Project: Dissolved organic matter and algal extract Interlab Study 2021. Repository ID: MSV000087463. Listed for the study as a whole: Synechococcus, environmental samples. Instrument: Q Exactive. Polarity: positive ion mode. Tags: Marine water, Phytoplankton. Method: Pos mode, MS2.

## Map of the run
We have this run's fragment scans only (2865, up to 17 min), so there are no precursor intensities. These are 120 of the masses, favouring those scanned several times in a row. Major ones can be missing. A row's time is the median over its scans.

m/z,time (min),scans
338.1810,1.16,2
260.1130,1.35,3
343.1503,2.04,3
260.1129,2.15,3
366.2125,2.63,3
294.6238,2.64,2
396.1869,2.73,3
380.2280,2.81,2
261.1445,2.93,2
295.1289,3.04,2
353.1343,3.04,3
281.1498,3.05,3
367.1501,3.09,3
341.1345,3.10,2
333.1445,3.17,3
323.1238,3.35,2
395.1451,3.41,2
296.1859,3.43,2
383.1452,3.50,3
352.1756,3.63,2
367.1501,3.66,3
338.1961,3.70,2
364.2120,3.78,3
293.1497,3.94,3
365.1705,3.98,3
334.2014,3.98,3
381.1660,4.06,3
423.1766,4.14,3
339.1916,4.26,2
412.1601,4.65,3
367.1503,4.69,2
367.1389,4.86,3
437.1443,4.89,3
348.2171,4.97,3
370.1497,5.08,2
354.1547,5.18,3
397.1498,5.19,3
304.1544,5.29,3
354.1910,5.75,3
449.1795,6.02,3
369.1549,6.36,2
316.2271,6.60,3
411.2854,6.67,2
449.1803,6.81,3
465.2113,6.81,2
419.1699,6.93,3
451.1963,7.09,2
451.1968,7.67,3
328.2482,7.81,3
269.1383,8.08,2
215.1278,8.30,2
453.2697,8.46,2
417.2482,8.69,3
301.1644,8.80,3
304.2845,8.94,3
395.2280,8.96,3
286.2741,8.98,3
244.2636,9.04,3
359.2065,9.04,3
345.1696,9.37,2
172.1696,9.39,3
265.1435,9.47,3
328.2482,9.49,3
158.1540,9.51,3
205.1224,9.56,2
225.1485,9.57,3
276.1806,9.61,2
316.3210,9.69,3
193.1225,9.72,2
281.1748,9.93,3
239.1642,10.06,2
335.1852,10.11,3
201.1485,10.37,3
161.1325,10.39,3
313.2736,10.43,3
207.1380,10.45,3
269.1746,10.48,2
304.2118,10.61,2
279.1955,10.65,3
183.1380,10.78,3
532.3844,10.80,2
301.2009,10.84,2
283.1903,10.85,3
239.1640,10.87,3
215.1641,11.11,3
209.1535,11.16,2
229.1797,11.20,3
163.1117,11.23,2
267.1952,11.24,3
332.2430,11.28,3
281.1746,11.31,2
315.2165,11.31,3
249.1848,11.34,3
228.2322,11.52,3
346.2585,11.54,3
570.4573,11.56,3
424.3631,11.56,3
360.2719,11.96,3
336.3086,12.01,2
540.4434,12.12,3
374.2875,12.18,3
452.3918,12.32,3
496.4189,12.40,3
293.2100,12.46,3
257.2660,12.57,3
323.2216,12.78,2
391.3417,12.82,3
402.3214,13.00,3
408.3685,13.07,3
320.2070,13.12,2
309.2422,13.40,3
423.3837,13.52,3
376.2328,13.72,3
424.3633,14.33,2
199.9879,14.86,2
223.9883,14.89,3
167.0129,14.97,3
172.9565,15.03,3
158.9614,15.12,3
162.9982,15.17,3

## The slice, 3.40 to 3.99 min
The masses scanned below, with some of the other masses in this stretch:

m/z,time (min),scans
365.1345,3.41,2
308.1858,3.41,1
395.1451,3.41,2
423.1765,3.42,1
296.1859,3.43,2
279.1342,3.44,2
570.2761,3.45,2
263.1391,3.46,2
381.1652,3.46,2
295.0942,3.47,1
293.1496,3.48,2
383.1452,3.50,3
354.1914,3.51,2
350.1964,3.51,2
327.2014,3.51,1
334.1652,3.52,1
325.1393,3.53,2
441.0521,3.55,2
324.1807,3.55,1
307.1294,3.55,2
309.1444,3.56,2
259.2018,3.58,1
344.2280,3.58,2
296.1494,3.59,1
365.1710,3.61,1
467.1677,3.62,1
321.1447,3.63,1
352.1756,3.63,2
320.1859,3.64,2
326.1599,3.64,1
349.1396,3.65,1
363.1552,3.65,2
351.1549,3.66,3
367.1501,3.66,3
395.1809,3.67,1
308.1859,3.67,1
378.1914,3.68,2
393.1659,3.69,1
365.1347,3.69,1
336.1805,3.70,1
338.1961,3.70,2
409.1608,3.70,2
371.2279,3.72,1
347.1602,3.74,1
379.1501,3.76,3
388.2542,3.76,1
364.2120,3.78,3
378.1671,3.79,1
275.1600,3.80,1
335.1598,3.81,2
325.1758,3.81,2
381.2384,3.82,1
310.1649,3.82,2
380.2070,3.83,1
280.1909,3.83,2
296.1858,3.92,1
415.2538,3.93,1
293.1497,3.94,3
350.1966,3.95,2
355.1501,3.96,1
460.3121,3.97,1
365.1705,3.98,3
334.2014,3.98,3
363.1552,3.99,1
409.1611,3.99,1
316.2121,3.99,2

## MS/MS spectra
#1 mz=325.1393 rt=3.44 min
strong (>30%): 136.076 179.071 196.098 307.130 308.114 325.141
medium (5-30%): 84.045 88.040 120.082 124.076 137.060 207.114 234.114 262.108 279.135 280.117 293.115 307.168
Ion C15H21N2O6+, likely [M+H]+ of C15H20N2O6; structure open.
Peaks:
- 84.045 C4H6NO+
- 88.040 C3H6NO2+
- 120.082 C8H10N+
- 124.076 C7H10NO+
- 136.076 C8H10NO+ (loss of C7H11NO5)
- 137.060 C8H9O2+ (loss of C7H12N2O4)
- 179.071 C10H11O3+ (loss of C5H10N2O3)
- 196.098 C10H14NO3+ (loss of C5H7NO3)
- 207.114 C11H15N2O2+ (loss of C4H6O4)
- 234.114 C13H16NO3+ (loss of C2H5NO3)
- 279.135 C14H19N2O4+ (loss of CH2O2)
- 293.115 C14H17N2O5+ (loss of CH4O)
- 307.130 C15H19N2O5+ (loss of H2O)
- 308.114 C15H18NO6+ (loss of NH3)
- 325.141 precursor
Candidates for C15H20N2O6 [M+H]+, with the chance of each:
- COC(=O)C(Cc1ccc(O)cc1)NC(=O)CCC(N)C(=O)O (in silico) 0.13
- other 0.87

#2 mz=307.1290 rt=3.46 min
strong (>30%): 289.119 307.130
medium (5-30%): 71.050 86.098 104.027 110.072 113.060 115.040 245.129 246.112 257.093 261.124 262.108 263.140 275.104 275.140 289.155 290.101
Appears at about the same time as scan 1, and the two masses fit one molecule, C15H20N2O6, as [M+H]+ there and [M+H-H2O]+ here. That would make the ion C15H19N2O5+.
Peaks:
- 71.050 C4H7O+
- 86.098 C5H12N+
- 104.027 C7H4O+•
- 113.060 C6H9O2+ (loss of C9H10N2O3)
- 115.040 C5H7O3+ (loss of C10H12N2O2)
- 245.129 C14H17N2O2+ (loss of CH2O3)
- 257.093 C14H13N2O3+
- 263.140 C14H19N2O3+ (loss of CO2)
- 275.104 C14H15N2O4+ (loss of CH4O)
- 307.130 precursor

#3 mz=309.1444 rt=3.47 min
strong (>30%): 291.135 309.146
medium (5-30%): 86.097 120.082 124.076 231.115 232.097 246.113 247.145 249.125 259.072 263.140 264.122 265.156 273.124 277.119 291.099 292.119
Ion formula C15H21N2O5+; adduct and structure open.
Peaks:
- 86.097 C5H12N+
- 120.082 C8H10N+ (loss of C7H11NO5)
- 124.076 C7H10NO+ (loss of C8H11NO4)
- 231.115 C13H15N2O2+ (loss of C2H6O3)
- 247.145 C14H19N2O2+ (loss of CH2O3)
- 249.125 C13H17N2O3+ (loss of C2H4O2)
- 263.140 C14H19N2O3+ (loss of CH2O2)
- 265.156 C14H21N2O3+ (loss of CO2)
- 291.135 C15H19N2O4+ (loss of H2O)
- 292.119 C15H18NO5+ (loss of NH3)
- 309.146 precursor

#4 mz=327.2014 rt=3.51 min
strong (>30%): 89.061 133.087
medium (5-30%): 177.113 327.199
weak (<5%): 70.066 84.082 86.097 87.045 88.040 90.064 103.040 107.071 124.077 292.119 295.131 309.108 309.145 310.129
Best structure, with high confidence: heptaethylene glycol, OCCOCCOCCOCCOCCOCCOCCO (C14H30O8, [M+H]+). Class: Organooxygen compounds.
Peaks:
- 89.061 C4H9O2+ (piece *CCOCCO)
- 103.040 C4H7O3+
- 177.113 C8H17O4+ (piece *CCOCCOCCOCCO)
Candidates for C14H30O8 [M+H]+, with the chance of each:
- heptaethylene glycol, OCCOCCOCCOCCOCCOCCOCCO 0.94
- other 0.06

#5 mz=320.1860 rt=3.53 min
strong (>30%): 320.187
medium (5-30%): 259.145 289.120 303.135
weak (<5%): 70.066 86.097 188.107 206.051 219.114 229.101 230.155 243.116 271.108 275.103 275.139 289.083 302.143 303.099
Reads as metal adduct ion.

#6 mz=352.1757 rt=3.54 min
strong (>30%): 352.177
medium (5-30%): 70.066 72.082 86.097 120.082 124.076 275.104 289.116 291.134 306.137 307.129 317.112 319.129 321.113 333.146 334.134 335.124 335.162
Small ions: 124.076 C7H10NO+, 120.082 C8H10N+, 86.097 C5H12N+. Possible markers: 120.082 (phenylalanine immonium), 86.097 (leucine or isoleucine immonium). No formula scored well. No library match.

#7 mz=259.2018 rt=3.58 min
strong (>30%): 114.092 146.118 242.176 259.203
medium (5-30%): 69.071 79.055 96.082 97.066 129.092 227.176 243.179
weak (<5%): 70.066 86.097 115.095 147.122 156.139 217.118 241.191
Ion C13H27N2O3+, likely [M+H]+ of C13H26N2O3; structure open.
Peaks:
- 69.071 C5H9+ (loss of C8H18N2O3)
- 79.055 C6H7+
- 86.097 C5H12N+ (loss of C8H15NO3)
- 96.082 C6H10N+ (loss of C7H17NO3)
- 97.066 C6H9O+ (loss of C7H18N2O2)
- 114.092 C6H12NO+ (loss of C7H15NO2)
- 129.092 C7H13O2+ (loss of C6H14N2O)
- 146.118 C7H16NO2+ (loss of C6H11NO)
- 227.176 C12H23N2O2+ (loss of CH4O)
- 242.176 C13H24NO3+ (loss of NH3)
- 259.203 precursor
Candidates for C13H26N2O3 [M+H]+, with the chance of each:
- methyl 6-(6-aminohexanoylamino)hexanoate, COC(=O)CCCCCNC(=O)CCCCCN (in silico) 0.14
- other 0.86

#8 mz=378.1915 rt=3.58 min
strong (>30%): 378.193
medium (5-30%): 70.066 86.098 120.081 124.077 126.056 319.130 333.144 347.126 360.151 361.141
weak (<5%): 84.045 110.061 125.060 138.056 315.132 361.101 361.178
Small ions: 138.056 C7H8NO2+, 126.056 C6H8NO2+, 125.060 C7H9O2+, 124.077 C7H10NO+, 120.081 C8H10N+, 110.061 C6H8NO+, 84.045 C4H6NO+. Possible markers: 120.081 (phenylalanine immonium), 84.045 (glutamate or glutamine fragment). No formula scored well. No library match.

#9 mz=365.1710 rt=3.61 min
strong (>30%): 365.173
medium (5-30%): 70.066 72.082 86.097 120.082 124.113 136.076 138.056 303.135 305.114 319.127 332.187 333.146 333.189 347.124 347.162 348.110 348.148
Tentative composition C18H25N2O6+. This ion alone may not settle the call.
Peaks:
- 70.066 C4H8N+
- 72.082 C4H10N+
- 86.097 C5H12N+
- 120.082 C8H10N+
- 124.113 C8H14N+
- 136.076 C8H10NO+
- 138.056 C7H8NO2+
- 303.135 C16H19N2O4+ (loss of C2H6O2)
- 333.146 C17H21N2O5+ (loss of CH4O)
- 347.162 C18H23N2O5+ (loss of H2O)
- 365.173 precursor

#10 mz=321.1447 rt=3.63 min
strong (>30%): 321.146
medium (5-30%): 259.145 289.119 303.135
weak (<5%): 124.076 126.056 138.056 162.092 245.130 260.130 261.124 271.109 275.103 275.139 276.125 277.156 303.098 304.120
Ion C16H21N2O5+, likely [M+H]+ of C16H20N2O5; structure open.
Peaks:
- 124.076 C7H10NO+ (loss of C9H11NO4)
- 126.056 C6H8NO2+ (loss of C10H13NO3)
- 138.056 C7H8NO2+ (loss of C9H13NO3)
- 162.092 C10H12NO+ (loss of C6H9NO4)
- 245.130 C14H17N2O2+ (loss of C2H4O3)
- 259.145 C15H19N2O2+ (loss of CH2O3)
- 260.130 C15H18NO3+ (loss of CH3NO2)
- 261.124 C14H17N2O3+ (loss of C2H4O2)
- 271.109 C15H15N2O3+
- 276.125 C15H18NO4+ (loss of CH3NO)
- 277.156 C15H21N2O3+ (loss of CO2)
- 303.135 C16H19N2O4+ (loss of H2O)
- 304.120 C16H18NO5+ (loss of NH3)
- 321.146 precursor

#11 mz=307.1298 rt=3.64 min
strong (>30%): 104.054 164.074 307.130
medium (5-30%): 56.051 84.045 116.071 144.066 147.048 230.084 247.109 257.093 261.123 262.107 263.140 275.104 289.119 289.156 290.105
This mass peaks at the same time as that of scan 1, and together they fit one molecule, C15H20N2O6, as [M+H]+ there and [M+H-H2O]+ here. The ion is then C15H19N2O5+.
Peaks:
- 56.051 C3H6N+
- 84.045 C4H6NO+
- 116.071 C5H10NO2+ (loss of C10H9NO3)
- 144.066 C6H10NO3+ (loss of C9H9NO2)
- 247.109 C13H15N2O3+ (loss of C2H4O2)
- 257.093 C14H13N2O3+
- 263.140 C14H19N2O3+ (loss of CO2)
- 275.104 C14H15N2O4+ (loss of CH4O)
- 289.119 C15H17N2O4+ (loss of H2O)
- 290.105 C15H16NO5+ (loss of NH3)
- 307.130 precursor

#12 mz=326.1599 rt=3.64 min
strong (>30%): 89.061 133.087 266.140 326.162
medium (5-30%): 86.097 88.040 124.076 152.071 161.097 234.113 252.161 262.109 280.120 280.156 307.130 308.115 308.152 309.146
Ion C16H24NO6+, likely [M+H]+ of C16H23NO6; structure open. Class: Carboxylic acids and derivatives.
Peaks:
- 86.097 C5H12N+
- 88.040 C3H6NO2+
- 89.061 C4H9O2+
- 124.076 C7H10NO+
- 152.071 C8H10NO2+ (loss of C8H14O4)
- 161.097 C11H13O+ (loss of C5H11NO5)
- 234.113 C13H16NO3+ (loss of C3H8O3)
- 252.161 C14H22NO3+ (loss of C2H2O3)
- 262.109 C14H16NO4+
- 266.140 C14H20NO4+ (loss of C2H4O2)
- 280.120 C14H18NO5+ (loss of C2H6O)
- 280.156 C15H22NO4+ (loss of CH2O2)
- 308.152 C16H22NO5+ (loss of H2O)
- 326.162 precursor

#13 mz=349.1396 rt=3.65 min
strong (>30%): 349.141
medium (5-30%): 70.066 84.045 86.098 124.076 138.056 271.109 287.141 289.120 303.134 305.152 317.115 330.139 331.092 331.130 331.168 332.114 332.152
Tentative composition C17H21N2O6+. This scan alone may not settle the call.
Peaks:
- 70.066 C4H8N+
- 84.045 C4H6NO+
- 86.098 C5H12N+
- 124.076 C7H10NO+
- 138.056 C7H8NO2+
- 271.109 C15H15N2O3+ (loss of C2H6O3)
- 287.141 C16H19N2O3+ (loss of CH2O3)
- 289.120 C15H17N2O4+ (loss of C2H4O2)
- 305.152 C16H21N2O4+ (loss of CO2)
- 317.115 C16H17N2O5+ (loss of CH4O)
- 331.130 C17H19N2O5+ (loss of H2O)
- 349.141 precursor

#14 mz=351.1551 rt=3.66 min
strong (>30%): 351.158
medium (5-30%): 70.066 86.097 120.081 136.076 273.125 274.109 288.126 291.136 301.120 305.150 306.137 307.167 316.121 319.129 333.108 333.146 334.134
Ion formula C17H23N2O6+; adduct and structure open.
Peaks:
- 70.066 C4H8N+
- 86.097 C5H12N+
- 120.081 C8H10N+
- 136.076 C8H10NO+
- 273.125 C15H17N2O3+ (loss of C2H6O3)
- 274.109 C15H16NO4+ (loss of C2H7NO2)
- 288.126 C16H18NO4+ (loss of CH5NO2)
- 291.136 C15H19N2O4+ (loss of C2H4O2)
- 301.120 C16H17N2O4+
- 306.137 C16H20NO5+ (loss of CH3NO)
- 307.167 C16H23N2O4+ (loss of CO2)
- 316.121 C17H18NO5+ (loss of H2O + NH3)
- 333.146 C17H21N2O5+ (loss of H2O)
- 351.158 precursor

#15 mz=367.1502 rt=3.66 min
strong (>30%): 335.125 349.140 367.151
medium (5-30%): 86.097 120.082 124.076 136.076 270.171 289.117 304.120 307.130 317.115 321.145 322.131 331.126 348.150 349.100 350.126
Tentative composition C17H23N2O7+.
Peaks:
- 86.097 C5H12N+
- 120.082 C8H10N+
- 124.076 C7H10NO+
- 136.076 C8H10NO+
- 289.117 C12H19NO7+•
- 304.120 C16H18NO5+ (loss of CH5NO2)
- 307.130 C15H19N2O5+ (loss of C2H4O2)
- 317.115 C16H17N2O5+
- 322.131 C16H20NO6+ (loss of CH3NO)
- 335.125 C16H19N2O6+ (loss of CH4O)
- 350.126 C17H20NO7+ (loss of NH3)
- 367.151 precursor

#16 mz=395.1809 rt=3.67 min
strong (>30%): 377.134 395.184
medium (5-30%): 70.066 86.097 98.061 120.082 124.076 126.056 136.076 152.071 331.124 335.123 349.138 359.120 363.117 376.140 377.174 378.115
Mass differences fit H2O to 377.174. Small ions: 152.071 C8H10NO2+, 136.076 C8H10NO+, 126.056 C6H8NO2+, 124.076 C7H10NO+, 120.082 C8H10N+, 98.061 C5H8NO+, 86.097 C5H12N+. Possible markers: 136.076 (tyrosine immonium), 120.082 (phenylalanine immonium), 86.097 (leucine or isoleucine immonium). No formula scored well. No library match.

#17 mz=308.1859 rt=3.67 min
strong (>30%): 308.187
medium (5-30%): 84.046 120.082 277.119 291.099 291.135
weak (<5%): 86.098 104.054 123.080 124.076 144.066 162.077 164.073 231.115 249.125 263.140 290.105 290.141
Tentative composition C17H26NO4+. The call may need more than this one scan.

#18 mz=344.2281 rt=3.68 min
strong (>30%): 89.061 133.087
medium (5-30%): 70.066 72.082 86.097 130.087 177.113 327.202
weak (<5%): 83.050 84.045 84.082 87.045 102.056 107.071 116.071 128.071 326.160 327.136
Appears at about the same time as scan 4, and together they fit one molecule, C14H30O8, as [M+H]+ there and [M+NH4]+ here. Best structure, with high confidence: heptaethylene glycol, OCCOCCOCCOCCOCCOCCOCCO (C14H30O8, [M+NH4]+).
Peaks:
- 87.045 C4H7O2+
- 89.061 C4H9O2+ (piece *CCOCCO)
- 177.113 C8H17O4+ (piece *CCOCCOCCOCCO)
Candidates for C14H30O8 [M+NH4]+, with the chance of each:
- heptaethylene glycol, OCCOCCOCCOCCOCCOCCOCCO 0.91
- other 0.09

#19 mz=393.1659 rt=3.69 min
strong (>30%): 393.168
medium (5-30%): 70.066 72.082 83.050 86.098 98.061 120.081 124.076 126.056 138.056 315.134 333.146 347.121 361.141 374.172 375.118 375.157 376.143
Tentative composition C19H25N2O7+.
Peaks:
- 70.066 C4H8N+
- 72.082 C4H10N+
- 83.050 C5H7O+
- 86.098 C5H12N+
- 98.061 C5H8NO+
- 120.081 C8H10N+
- 124.076 C7H10NO+
- 126.056 C6H8NO2+
- 138.056 C7H8NO2+
- 315.134 C14H21NO7+•
- 333.146 C17H21N2O5+ (loss of C2H4O2)
- 361.141 C18H21N2O6+ (loss of CH4O)
- 375.157 C19H23N2O6+ (loss of H2O)
- 393.168 precursor

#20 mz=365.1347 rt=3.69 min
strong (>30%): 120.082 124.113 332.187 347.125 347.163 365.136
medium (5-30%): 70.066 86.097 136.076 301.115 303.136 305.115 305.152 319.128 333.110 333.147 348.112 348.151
Tentative composition C17H21N2O7+.
Peaks:
- 70.066 C4H8N+
- 86.097 C5H12N+
- 120.082 C8H10N+
- 124.113 C8H14N+
- 136.076 C8H10NO+
- 303.136 C16H19N2O4+ (loss of CH2O3)
- 305.115 C15H17N2O5+ (loss of C2H4O2)
- 333.110 C16H17N2O6+ (loss of CH4O)
- 365.136 precursor

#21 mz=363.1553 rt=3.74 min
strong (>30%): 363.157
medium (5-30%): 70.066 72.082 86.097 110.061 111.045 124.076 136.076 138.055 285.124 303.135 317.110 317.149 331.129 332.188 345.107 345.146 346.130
Tentative composition C18H23N2O6+.
Peaks:
- 70.066 C4H8N+
- 72.082 C4H10N+
- 86.097 C5H12N+
- 110.061 C6H8NO+
- 111.045 C6H7O2+
- 124.076 C7H10NO+
- 136.076 C8H10NO+
- 138.055 C7H8NO2+
- 345.146 C18H21N2O5+ (loss of H2O)
- 346.130 C18H20NO6+ (loss of NH3)
- 363.157 precursor

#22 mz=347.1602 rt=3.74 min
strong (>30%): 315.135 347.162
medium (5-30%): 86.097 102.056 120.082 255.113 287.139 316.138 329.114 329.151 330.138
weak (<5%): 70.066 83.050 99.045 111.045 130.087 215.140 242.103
Ion C18H23N2O5+, likely [M+H]+ of C18H22N2O5; structure open.

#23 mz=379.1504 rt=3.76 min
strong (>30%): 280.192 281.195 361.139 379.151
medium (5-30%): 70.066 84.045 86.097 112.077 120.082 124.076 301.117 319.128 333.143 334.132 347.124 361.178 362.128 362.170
Mass differences fit CH3NO to 334.132. Small ions: 124.076 C7H10NO+, 120.082 C8H10N+, 112.077 C6H10NO+, 86.097 C5H12N+, 84.045 C4H6NO+. Possible markers: 120.082 (phenylalanine immonium). No formula scored well. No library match.

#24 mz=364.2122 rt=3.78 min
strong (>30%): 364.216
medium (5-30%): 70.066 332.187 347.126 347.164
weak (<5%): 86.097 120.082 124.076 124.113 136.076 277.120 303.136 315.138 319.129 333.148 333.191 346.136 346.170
Mass differences fit CH4O to 332.187. Small ions: 136.076 C8H10NO+, 124.113 C8H14N+, 124.076 C7H10NO+, 120.082 C8H10N+, 86.097 C5H12N+. No formula scored well. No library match.

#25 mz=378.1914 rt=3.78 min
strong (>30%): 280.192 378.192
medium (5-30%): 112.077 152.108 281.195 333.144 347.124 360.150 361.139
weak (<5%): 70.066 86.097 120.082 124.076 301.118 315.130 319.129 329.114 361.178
Small ions: 152.108 C9H14NO+, 112.077 C6H10NO+. Formula candidates: C20H28NO6+, score 0.26. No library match.

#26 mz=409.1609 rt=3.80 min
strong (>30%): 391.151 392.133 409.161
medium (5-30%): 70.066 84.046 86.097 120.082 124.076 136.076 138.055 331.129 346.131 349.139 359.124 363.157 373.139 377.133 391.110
Small ions: 138.055 C7H8NO2+, 136.076 C8H10NO+, 124.076 C7H10NO+, 120.082 C8H10N+, 86.097 C5H12N+. Possible markers: 136.076 (tyrosine immonium), 120.082 (phenylalanine immonium), 86.097 (leucine or isoleucine immonium). No formula scored well. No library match.

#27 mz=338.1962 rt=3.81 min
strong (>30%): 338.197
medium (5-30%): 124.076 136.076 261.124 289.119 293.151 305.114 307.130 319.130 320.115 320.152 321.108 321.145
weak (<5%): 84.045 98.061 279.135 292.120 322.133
Tentative composition C18H28NO5+. The call may need more than this one scan.

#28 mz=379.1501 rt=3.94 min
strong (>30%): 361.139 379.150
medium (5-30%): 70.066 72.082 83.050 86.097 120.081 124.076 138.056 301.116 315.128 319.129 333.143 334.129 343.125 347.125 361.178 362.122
Small ions: 138.056 C7H8NO2+, 124.076 C7H10NO+, 120.081 C8H10N+, 86.097 C5H12N+. Possible markers: 120.081 (phenylalanine immonium), 86.097 (leucine or isoleucine immonium). No formula scored well. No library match.

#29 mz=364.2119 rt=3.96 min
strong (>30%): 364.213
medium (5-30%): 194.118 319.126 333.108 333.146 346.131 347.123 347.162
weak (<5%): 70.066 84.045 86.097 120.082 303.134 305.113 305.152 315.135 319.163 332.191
Small ions: 120.082 C8H10N+, 86.097 C5H12N+, 84.045 C4H6NO+. Possible markers: 120.082 (phenylalanine immonium), 86.097 (leucine or isoleucine immonium), 84.045 (glutamate or glutamine fragment). No formula scored well. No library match.

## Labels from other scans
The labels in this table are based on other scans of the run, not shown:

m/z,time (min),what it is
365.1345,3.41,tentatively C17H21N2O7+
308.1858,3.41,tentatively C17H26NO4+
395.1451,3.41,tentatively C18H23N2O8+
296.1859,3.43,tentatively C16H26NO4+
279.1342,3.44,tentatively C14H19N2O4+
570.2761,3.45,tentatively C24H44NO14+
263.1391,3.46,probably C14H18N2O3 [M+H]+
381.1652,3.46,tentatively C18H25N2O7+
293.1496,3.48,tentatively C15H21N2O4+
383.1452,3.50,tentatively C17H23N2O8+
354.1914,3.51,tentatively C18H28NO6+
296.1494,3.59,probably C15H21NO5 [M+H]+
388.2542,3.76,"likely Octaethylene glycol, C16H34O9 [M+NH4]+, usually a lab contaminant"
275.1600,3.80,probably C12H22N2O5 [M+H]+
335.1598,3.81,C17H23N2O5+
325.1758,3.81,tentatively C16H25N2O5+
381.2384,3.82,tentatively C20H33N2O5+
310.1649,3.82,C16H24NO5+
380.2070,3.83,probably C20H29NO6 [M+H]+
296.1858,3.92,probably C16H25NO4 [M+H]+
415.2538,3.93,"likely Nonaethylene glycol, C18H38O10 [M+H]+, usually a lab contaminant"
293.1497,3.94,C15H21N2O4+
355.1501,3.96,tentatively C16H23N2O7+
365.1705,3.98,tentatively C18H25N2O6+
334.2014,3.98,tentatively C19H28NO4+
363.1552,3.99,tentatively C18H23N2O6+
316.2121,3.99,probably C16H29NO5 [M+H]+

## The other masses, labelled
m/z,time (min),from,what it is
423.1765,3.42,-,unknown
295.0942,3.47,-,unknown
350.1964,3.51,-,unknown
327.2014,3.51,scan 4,"heptaethylene glycol, C14H30O8 [M+H]+, usually a lab contaminant"
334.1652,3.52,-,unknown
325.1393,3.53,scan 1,probably C15H20N2O6 [M+H]+
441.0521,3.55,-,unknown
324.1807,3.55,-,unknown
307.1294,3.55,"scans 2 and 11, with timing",probably [M+H-H2O]+ of the molecule that gives 325.1393 (C15H20N2O6)
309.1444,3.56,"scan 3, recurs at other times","C15H21N2O5+ (perhaps background, or a peak's tail)"
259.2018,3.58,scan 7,probably C13H26N2O3 [M+H]+
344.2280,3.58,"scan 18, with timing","probably [M+NH4]+ of the molecule that gives 327.2014 (heptaethylene glycol), usually a lab contaminant"
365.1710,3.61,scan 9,tentatively C18H25N2O6+
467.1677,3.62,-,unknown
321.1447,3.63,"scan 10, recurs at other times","probably C16H20N2O5 [M+H]+ (perhaps background, or a peak's tail)"
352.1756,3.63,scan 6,unknown
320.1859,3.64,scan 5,probably a metal adduct ion
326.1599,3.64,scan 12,probably C16H23NO6 [M+H]+
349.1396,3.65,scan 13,tentatively C17H21N2O6+
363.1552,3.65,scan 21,tentatively C18H23N2O6+
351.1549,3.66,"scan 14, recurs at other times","C17H23N2O6+ (perhaps background, or a peak's tail)"
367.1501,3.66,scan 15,tentatively C17H23N2O7+
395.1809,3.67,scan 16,unknown
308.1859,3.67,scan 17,tentatively C17H26NO4+
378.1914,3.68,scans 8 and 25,unknown
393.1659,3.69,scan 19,tentatively C19H25N2O7+
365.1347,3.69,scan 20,tentatively C17H21N2O7+
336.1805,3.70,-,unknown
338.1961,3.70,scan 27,tentatively C18H28NO5+
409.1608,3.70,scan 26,unknown
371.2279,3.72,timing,"probably [M+H]+ of the molecule that gives 388.2542 (likely Octaethylene glycol), usually a lab contaminant"
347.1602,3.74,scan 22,probably C18H22N2O5 [M+H]+
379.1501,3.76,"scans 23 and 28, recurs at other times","unknown (perhaps background, or a peak's tail)"
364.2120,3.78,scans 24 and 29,unknown
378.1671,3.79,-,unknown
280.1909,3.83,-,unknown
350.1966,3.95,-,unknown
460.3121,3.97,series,"probably a PEG-type polymer or detergent, in a series 44.026 Da apart in neutral mass"
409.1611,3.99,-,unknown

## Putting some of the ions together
- At 3.51 min, 2 masses probably come from one molecule, heptaethylene glycol (C14H30O8), usually a lab contaminant: 327.2014 [M+H]+ and 344.2280 [M+NH4]+.
- At 3.53 min, 2 masses probably come from one molecule, C15H20N2O6: 325.1393 [M+H]+ and 307.1294 [M+H-H2O]+.
- At 3.76 min, 2 masses probably come from one molecule, likely Octaethylene glycol (C16H34O9), usually a lab contaminant: 388.2542 [M+NH4]+ and 371.2279 [M+H]+.